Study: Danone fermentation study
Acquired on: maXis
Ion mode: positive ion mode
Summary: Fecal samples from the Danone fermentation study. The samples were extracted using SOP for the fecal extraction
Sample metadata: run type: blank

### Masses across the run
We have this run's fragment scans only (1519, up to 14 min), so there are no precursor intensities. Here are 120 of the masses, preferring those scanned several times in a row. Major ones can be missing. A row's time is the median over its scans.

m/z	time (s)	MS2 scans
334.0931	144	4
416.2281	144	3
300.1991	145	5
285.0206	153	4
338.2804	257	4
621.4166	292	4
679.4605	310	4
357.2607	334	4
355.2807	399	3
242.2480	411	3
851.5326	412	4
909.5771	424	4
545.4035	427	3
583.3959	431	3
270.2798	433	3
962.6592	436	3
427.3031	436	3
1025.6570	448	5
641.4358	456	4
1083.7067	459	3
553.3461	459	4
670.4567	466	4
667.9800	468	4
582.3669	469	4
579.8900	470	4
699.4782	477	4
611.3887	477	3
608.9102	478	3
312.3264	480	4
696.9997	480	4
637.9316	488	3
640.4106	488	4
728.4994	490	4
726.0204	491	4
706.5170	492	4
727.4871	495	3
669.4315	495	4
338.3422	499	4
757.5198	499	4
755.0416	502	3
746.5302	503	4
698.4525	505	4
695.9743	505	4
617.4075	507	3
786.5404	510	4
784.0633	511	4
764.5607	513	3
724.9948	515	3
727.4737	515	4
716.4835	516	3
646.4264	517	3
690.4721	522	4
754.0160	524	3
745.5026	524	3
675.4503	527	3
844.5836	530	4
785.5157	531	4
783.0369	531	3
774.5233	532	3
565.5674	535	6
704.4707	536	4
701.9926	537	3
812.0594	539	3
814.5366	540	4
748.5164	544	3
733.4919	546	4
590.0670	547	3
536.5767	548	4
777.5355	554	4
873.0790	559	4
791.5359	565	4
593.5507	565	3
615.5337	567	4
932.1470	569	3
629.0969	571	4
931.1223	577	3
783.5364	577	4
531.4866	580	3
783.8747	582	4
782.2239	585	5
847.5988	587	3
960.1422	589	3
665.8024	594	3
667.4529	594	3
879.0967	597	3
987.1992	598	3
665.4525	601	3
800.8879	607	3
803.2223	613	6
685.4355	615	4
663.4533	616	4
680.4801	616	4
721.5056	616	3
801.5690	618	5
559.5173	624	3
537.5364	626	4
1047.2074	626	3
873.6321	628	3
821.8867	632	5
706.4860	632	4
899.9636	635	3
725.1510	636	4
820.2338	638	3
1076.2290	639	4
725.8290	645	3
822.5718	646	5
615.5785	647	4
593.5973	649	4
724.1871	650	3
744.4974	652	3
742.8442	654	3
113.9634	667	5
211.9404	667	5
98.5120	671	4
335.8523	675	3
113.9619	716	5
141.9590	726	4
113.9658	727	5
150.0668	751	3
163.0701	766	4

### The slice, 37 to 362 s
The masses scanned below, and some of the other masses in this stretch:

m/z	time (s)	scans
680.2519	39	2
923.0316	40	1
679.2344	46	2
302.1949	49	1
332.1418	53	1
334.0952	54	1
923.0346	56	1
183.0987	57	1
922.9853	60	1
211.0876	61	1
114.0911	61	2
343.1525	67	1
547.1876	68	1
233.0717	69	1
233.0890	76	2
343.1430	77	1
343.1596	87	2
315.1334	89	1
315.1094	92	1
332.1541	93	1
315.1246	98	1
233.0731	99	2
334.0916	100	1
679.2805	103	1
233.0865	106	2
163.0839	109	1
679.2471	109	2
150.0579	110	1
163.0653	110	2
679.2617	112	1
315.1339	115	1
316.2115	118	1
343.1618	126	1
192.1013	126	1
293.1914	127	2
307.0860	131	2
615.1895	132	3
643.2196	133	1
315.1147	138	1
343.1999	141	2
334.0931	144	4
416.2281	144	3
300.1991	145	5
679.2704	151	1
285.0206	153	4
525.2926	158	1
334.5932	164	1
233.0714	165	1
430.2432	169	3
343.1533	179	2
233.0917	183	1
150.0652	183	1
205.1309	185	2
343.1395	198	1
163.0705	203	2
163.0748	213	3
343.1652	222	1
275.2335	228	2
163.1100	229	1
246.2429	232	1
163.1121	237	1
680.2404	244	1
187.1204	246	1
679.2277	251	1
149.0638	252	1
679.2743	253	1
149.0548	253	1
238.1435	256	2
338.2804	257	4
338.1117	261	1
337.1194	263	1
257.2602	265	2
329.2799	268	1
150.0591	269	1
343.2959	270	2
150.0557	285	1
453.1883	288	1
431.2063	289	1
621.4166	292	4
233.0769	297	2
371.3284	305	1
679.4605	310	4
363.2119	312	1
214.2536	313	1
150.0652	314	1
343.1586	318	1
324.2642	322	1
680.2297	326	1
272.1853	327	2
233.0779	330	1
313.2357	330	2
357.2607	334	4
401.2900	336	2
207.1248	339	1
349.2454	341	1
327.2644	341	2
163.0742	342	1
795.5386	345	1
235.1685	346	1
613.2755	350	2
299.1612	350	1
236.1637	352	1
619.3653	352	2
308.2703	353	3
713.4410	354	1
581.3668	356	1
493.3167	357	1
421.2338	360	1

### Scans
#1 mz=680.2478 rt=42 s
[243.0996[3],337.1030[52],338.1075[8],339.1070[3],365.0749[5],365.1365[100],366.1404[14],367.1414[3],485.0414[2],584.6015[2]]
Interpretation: Tentative composition C35H35N8O5S+. What was isolated is the M+1 isotope of that ion.

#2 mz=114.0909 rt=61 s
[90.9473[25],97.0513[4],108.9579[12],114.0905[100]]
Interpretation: Ion formula C6H12NO+; adduct and structure open. A better scan would help confirm this.

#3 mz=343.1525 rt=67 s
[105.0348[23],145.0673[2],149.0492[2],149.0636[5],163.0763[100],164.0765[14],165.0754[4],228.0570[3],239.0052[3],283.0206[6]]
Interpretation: Ion formula C20H23O5+; adduct and structure open. A better scan would help confirm this.

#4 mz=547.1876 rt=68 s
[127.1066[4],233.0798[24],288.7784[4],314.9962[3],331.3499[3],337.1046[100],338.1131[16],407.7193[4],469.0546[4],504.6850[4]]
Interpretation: Tentative composition C30H31N2O6S+. A better scan would help confirm this.
Peak formulas, by exact mass: 233.0798 C13H13O4+

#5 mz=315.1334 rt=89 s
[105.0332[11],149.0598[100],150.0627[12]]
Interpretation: Tentative composition C17H19N2O4+. This spectrum alone may not be enough to confirm it.
Peak formulas, by exact mass: 149.0598 C9H9O2+ | 105.0332 C7H5O+

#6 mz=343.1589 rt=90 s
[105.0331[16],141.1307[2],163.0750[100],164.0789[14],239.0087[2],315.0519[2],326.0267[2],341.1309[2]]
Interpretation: Ranked ion formulas (unconfirmed): C13H27O10+ 0.09. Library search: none.

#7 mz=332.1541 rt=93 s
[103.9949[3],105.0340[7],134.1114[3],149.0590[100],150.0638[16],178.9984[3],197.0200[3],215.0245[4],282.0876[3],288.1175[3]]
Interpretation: No confident formula. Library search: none.

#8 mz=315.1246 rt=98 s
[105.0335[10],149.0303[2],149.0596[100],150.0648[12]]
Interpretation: [M+H]+ of C18H18O5; best candidate, uncertain: Diethylene glycol dibenzoate, O=C(OCCOCCOC(=O)c1ccccc1)c1ccccc1.
Peak formulas, by exact mass: 149.0596 C9H9O2+ | 105.0335 C7H5O+
Chance of each structure for C18H18O5 [M+H]+: Diethylene glycol dibenzoate, O=C(OCCOCCOC(=O)c1ccccc1)c1ccccc1: 0.62 | something else: 0.38

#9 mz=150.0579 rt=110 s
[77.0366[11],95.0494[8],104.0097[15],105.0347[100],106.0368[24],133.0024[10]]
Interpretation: Tentative composition C5H12NO2S+. A better scan would help confirm this.

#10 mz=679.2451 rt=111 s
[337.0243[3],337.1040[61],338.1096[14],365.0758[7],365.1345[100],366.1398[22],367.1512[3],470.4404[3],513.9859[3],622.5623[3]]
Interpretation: Tentative composition C35H35N8O5S+. A better scan would help confirm this.
Chance of each structure for C35H34N8O5S [M+H]+: [C-]#[N+]C(=Cc1cc2c(s1)-c1ccc(N(C)CCOC(=O)NCc3ccc(COc4nc(N)nc5nc[nH]c45)cc3)cc1C2(C)C)C(=O)OC: 0.19 | COC(=O)C(C#N)=Cc1cc2c(s1)-c1ccc(N(C)CCOC(=O)NCc3ccc(COc4nc(N)nc5nc[nH]c45)cc3)cc1C2(C)C: 0.10 | something else: 0.71

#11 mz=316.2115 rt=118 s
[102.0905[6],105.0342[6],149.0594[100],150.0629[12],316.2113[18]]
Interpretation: Tentative composition C16H30NO5+. A better scan would help confirm this.
Peak formulas, by exact mass: 316.2113 C16H30NO5+ precursor | 149.0594 C9H9O2+ | 105.0342 C7H5O+ | 102.0905 C5H12NO+

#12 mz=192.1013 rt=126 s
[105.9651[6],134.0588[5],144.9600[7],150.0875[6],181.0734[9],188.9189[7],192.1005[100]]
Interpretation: Tentative composition C11H14NO2+.

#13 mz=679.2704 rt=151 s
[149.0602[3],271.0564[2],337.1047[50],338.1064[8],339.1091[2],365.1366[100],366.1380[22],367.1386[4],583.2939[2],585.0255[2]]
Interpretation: Ranked ion formulas (unconfirmed): C32H43N2O14+ 0.11. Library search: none.

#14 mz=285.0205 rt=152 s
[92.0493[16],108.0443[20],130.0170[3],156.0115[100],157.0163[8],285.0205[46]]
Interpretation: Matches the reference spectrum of Sulfachloropyridazine. Formula C10H9ClN4O2S, ion [M+H]+, structure Nc1ccc(S(=O)(=O)Nc2ccc(Cl)nn2)cc1. Could also be Sulfaclozine (Nc1ccc(S(=O)(=O)Nc2cncc(Cl)n2)cc1). (Benzenoids / Benzene and substituted derivatives).
Peak formulas, by exact mass: 285.0205 C10H10ClN4O2S+ precursor | 156.0115 C6H6NO2S+ | 130.0170 C4H5ClN3+ | 108.0443 C6H6NO+ | 92.0493 C6H6N+

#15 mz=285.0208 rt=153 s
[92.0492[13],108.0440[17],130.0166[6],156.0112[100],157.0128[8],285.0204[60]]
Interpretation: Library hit: Sulfachloropyridazine; C10H9ClN4O2S; [M+H]+; Nc1ccc(S(=O)(=O)Nc2ccc(Cl)nn2)cc1. The isomer Sulfaclozine (Nc1ccc(S(=O)(=O)Nc2cncc(Cl)n2)cc1) fits about as well. Class: Benzenoids / Benzene and substituted derivatives.
Peak formulas, by exact mass: 285.0204 C10H10ClN4O2S+ precursor | 156.0112 C6H6NO2S+ | 130.0166 C4H5ClN3+ | 108.0440 C6H6NO+ | 92.0492 C6H6N+

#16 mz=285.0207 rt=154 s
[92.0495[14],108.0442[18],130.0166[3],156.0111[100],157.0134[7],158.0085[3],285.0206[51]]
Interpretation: [M+H]+ of C10H9ClN4O2S: Sulfachloropyridazine, Nc1ccc(S(=O)(=O)Nc2ccc(Cl)nn2)cc1. Likely class: Benzene and substituted derivatives.
Peak formulas, by exact mass: 285.0206 C10H10ClN4O2S+ precursor | 156.0111 C6H6NO2S+ from *S(=O)(=O)c1ccc(N)cc1 | 108.0442 C6H6NO+ | 92.0495 C6H6N+ from *c1ccc(N)cc1
Chance of each structure for C10H9ClN4O2S [M+H]+: Sulfachloropyridazine, Nc1ccc(S(=O)(=O)Nc2ccc(Cl)nn2)cc1: 0.91 | Sulfaclozine, Nc1ccc(S(=O)(=O)Nc2cncc(Cl)n2)cc1: 0.04 | something else: 0.05

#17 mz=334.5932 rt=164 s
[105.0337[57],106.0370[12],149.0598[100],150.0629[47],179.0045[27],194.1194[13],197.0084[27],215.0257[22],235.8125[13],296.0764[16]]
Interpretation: No confident formula. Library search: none.

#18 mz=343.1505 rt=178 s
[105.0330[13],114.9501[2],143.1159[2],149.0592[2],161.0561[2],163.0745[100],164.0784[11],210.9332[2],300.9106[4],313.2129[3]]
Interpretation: Ranked ion formulas (unconfirmed): C15H23N2O7+ 0.10. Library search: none.

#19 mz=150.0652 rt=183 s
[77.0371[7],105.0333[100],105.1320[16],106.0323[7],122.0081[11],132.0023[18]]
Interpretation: Tentative composition C7H8N3O+. A better scan would help confirm this.

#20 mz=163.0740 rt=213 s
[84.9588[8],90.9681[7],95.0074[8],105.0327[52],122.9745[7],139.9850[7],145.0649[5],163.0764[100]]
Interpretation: Ion formula C10H11O2+; adduct and structure open.
Peak formulas, by exact mass: 163.0764 C10H11O2+ precursor | 145.0649 C10H9O+ | 105.0327 C7H5O+
Chance of each structure for C10H10O2 [M+H]+: Allyl benzoate, C=CCOC(=O)c1ccccc1: 0.05 | 1-(7-methoxycyclohepta-1,3,4,6-tetraen-1-yl)ethanone, COC1=CC=C=CC=C1C(C)=O: 0.04 | Benzoylacetone, CC(=O)CC(=O)c1ccccc1: 0.04 | something else: 0.87

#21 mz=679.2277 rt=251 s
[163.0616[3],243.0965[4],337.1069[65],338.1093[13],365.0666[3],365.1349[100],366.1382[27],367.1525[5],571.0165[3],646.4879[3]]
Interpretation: Ranked ion formulas (unconfirmed): C38H35N2O10+ 0.11. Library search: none.

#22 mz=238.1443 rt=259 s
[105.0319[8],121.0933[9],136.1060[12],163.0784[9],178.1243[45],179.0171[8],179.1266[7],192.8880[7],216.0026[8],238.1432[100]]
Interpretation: Tentative composition C13H20NO3+. A better scan would help confirm this.

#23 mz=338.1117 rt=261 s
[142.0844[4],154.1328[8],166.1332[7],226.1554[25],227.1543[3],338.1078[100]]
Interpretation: Small ions: 166.1332 C9H16N3+, 154.1328 C8H16N3+. No confident formula. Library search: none.

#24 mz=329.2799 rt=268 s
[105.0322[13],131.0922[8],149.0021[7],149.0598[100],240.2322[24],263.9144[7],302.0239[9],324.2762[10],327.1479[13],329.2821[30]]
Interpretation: Tentative composition C18H37N2O3+. A better scan would help confirm this.
Peak formulas, by exact mass: 329.2821 C18H37N2O3+ precursor | 240.2322 C15H30NO+ | 149.0598 C9H9O2+

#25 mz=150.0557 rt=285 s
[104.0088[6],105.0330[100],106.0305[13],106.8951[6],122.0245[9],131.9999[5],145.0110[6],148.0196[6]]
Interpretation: Tentative composition C8H8NO2+. A better scan would help confirm this.
Peak formulas, by exact mass: 105.0330 C7H5O+

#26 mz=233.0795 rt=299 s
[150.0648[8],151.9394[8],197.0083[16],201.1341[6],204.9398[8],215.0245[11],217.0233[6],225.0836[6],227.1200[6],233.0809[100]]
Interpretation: Tentative composition C13H13O4+. Possibly formed in the source.

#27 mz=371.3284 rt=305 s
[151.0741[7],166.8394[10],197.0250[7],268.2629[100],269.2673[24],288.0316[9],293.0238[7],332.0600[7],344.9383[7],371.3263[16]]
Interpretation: Tentative composition C21H43N2O3+. A better scan would help confirm this.
Peak formulas, by exact mass: 371.3263 C21H43N2O3+ precursor | 268.2629 C17H34NO+

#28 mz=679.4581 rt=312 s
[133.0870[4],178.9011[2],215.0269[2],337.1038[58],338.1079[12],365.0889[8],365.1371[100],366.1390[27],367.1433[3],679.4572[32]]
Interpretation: Tentative composition C33H68NaO12+. Another ion of the same compound would help confirm this.

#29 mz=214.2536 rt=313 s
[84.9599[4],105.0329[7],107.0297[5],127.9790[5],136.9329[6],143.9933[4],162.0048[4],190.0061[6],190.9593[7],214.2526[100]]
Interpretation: Tentative composition C14H32N+.

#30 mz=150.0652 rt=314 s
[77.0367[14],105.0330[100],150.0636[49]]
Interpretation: Tentative composition C7H8N3O+. A better scan would help confirm this.

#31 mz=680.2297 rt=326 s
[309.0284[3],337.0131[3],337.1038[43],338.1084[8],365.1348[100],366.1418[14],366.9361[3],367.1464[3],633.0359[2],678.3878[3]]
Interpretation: Ranked ion formulas (unconfirmed): C30H38N3O15+ 0.11. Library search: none.

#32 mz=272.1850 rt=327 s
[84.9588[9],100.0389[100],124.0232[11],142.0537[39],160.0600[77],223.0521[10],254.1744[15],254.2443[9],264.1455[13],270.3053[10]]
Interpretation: Tentative composition C14H26NO4+.
Peak formulas, by exact mass: 254.1744 C14H24NO3+ | 160.0600 C6H10NO4+ | 100.0389 C4H6NO2+
Chance of each structure for C14H25NO4 [M+H]+: ditert-butyl (2R)-2-(ethenylamino)butanedioate, C=CNC(CC(=O)OC(C)(C)C)C(=O)OC(C)(C)C: 0.13 | dimethyl (E)-2-(dibutylamino)but-2-enedioate, CCCCN(CCCC)C(=CC(=O)OC)C(=O)OC: 0.03 | something else: 0.84

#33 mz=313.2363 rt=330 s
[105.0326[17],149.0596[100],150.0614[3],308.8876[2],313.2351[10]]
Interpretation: Tentative composition C18H33O4+. A better scan would help confirm this.
Peak formulas, by exact mass: 313.2351 C18H33O4+ precursor | 149.0596 C9H9O2+ | 105.0326 C7H5O+

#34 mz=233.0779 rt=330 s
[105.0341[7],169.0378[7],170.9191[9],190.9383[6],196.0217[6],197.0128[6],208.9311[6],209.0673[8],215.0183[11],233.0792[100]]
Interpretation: Tentative composition C11H14NaO4+. A better scan would help confirm this.

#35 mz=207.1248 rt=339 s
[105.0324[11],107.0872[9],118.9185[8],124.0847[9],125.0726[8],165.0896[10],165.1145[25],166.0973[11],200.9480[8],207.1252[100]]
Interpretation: Tentative composition C10H15N4O+. This spectrum alone may not be enough to confirm it.

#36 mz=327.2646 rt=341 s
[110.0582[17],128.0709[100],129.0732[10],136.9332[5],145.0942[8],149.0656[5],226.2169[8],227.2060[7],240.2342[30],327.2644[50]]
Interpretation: Likely formula C18H34N2O3 ([M+H]+, ion C18H35N2O3+).
Peak formulas, by exact mass: 327.2644 C18H35N2O3+ precursor | 226.2169 C14H28NO+ | 128.0709 C6H10NO2+

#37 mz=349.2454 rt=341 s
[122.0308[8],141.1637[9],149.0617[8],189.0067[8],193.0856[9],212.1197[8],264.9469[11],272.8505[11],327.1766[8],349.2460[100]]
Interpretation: Appears at about the same time as scan 36, and the two masses fit one molecule, C18H34N2O3, as [M+H]+ there and [M+Na]+ here. So this ion is probably C18H34N2NaO3+.

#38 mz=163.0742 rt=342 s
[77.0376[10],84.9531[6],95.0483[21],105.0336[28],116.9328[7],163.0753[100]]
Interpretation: Tentative composition C10H11O2+. A better scan would help confirm this.
Peak formulas, by exact mass: 163.0753 C10H11O2+ precursor | 105.0336 C7H5O+ | 95.0483 C6H7O+ | 77.0376 C6H5+
Chance of each structure for C10H10O2 [M+H]+: Allyl benzoate, C=CCOC(=O)c1ccccc1: 0.30 | Benzoylacetone, CC(=O)CC(=O)c1ccccc1: 0.11 | something else: 0.59

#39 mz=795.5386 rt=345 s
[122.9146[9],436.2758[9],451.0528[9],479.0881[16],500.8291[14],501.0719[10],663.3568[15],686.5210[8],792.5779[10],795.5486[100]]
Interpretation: Tentative composition C39H80NaO14+. Another ion of the same compound would help confirm this.

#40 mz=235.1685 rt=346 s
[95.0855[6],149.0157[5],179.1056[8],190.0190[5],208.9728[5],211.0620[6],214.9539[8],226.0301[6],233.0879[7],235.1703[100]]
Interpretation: Tentative composition C15H23O2+.

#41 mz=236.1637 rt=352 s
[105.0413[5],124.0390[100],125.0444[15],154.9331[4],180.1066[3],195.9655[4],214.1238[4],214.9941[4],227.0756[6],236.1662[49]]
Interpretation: Tentative composition C14H22NO2+.
Peak formulas, by exact mass: 236.1662 C14H22NO2+ precursor | 124.0390 C6H6NO2+

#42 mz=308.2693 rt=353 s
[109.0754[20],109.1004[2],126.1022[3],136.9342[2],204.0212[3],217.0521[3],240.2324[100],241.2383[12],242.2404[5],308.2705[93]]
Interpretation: Likely formula C18H33N3O ([M+H]+, ion C18H34N3O+). Likely class: Fatty Acyls.
Peak formulas, by exact mass: 308.2705 C18H34N3O+ precursor | 240.2324 C15H30NO+ | 109.0754 C6H9N2+
Chance of each structure for C18H33N3O [M+H]+: CCCCCCCCCCCC(=O)NCCCn1cccn1 (in silico): 0.15 | N-(3-imidazol-1-ylpropyl)dodecanamide, CCCCCCCCCCCC(=O)NCCCn1ccnc1: 0.03 | something else: 0.82

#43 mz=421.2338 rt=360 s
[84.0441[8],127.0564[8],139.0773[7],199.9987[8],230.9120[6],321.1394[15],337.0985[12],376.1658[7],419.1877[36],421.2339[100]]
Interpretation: Ion formula C18H39NaO7P+; adduct and structure open. A better scan would help confirm this.

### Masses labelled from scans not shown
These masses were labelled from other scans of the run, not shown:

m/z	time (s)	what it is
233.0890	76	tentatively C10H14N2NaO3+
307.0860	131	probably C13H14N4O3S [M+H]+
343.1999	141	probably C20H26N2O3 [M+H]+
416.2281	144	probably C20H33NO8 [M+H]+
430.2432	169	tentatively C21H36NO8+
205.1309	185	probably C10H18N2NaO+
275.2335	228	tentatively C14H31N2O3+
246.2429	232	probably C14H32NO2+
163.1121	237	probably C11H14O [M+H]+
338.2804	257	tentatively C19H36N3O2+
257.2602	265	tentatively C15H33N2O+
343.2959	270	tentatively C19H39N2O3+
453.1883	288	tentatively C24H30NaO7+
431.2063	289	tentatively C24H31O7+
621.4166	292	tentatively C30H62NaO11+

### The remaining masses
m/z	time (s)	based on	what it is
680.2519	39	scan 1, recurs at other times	perhaps an isotope peak of C35H35N8O5S+ (perhaps background, or a peak's tail)
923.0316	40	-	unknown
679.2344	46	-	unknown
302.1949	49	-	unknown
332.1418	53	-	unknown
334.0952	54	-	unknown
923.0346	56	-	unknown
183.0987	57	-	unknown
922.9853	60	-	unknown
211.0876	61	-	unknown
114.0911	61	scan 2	probably C6H12NO+
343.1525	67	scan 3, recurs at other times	probably C20H23O5+ (perhaps background, or a peak's tail)
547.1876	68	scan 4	tentatively C30H31N2O6S+
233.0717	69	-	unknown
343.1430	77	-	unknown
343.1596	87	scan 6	unknown
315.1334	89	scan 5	tentatively C17H19N2O4+
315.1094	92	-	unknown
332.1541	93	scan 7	unknown
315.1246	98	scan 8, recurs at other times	tentatively Diethylene glycol dibenzoate, C18H18O5 [M+H]+, usually a lab contaminant (perhaps background, or a peak's tail)
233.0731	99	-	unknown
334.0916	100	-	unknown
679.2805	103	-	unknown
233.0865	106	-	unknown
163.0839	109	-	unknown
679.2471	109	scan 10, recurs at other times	tentatively C35H35N8O5S+ (perhaps background, or a peak's tail)
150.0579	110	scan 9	tentatively C5H12NO2S+
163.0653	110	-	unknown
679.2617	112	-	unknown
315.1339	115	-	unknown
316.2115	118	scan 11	tentatively C16H30NO5+
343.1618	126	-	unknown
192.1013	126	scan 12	tentatively C11H14NO2+
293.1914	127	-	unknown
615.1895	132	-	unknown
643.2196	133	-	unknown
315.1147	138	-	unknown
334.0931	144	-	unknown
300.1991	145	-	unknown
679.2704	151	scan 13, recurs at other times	unknown (perhaps background, or a peak's tail)
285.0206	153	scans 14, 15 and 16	putatively Sulfachloropyridazine or an isomer, C10H9ClN4O2S [M+H]+, often an added standard
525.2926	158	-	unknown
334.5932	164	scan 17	unknown
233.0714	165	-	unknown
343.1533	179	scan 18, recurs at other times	unknown (perhaps background, or a peak's tail)
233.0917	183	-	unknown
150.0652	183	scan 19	tentatively C7H8N3O+
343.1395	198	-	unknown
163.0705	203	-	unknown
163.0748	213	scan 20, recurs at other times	C10H11O2+ (perhaps background, or a peak's tail)
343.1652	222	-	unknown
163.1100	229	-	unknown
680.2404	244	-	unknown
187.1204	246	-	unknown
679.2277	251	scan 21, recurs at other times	unknown (perhaps background, or a peak's tail)
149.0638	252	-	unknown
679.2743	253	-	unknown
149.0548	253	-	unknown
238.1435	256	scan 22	tentatively C13H20NO3+
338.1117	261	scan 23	unknown
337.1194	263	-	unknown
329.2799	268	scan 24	tentatively C18H37N2O3+
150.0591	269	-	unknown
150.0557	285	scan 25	tentatively C8H8NO2+
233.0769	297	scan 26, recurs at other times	tentatively C13H13O4+ (perhaps background, or a peak's tail)
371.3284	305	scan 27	tentatively C21H43N2O3+
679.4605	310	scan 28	tentatively C33H68NaO12+
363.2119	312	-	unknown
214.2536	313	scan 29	tentatively C14H32N+
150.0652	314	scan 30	tentatively C7H8N3O+
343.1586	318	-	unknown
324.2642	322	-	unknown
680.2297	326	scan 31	unknown
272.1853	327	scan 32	tentatively C14H26NO4+
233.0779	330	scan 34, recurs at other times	tentatively C11H14NaO4+ (perhaps background, or a peak's tail)
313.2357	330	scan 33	tentatively C18H33O4+
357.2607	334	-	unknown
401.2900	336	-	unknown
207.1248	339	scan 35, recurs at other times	tentatively C10H15N4O+ (perhaps background, or a peak's tail)
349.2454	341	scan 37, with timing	probably [M+Na]+ of the molecule that gives 327.2644 (C18H34N2O3)
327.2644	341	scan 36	probably C18H34N2O3 [M+H]+
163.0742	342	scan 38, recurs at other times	tentatively C10H11O2+ (perhaps background, or a peak's tail)
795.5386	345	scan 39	tentatively C39H80NaO14+
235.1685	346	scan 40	tentatively C15H23O2+
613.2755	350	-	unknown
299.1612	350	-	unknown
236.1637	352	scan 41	tentatively C14H22NO2+
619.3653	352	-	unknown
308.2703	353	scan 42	probably C18H33N3O [M+H]+
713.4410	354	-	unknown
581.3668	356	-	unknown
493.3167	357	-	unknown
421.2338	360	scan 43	probably C18H39NaO7P+

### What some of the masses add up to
- At 341 s, 2 masses probably come from one molecule, C18H34N2O3: 327.2644 [M+H]+ and 349.2454 [M+Na]+.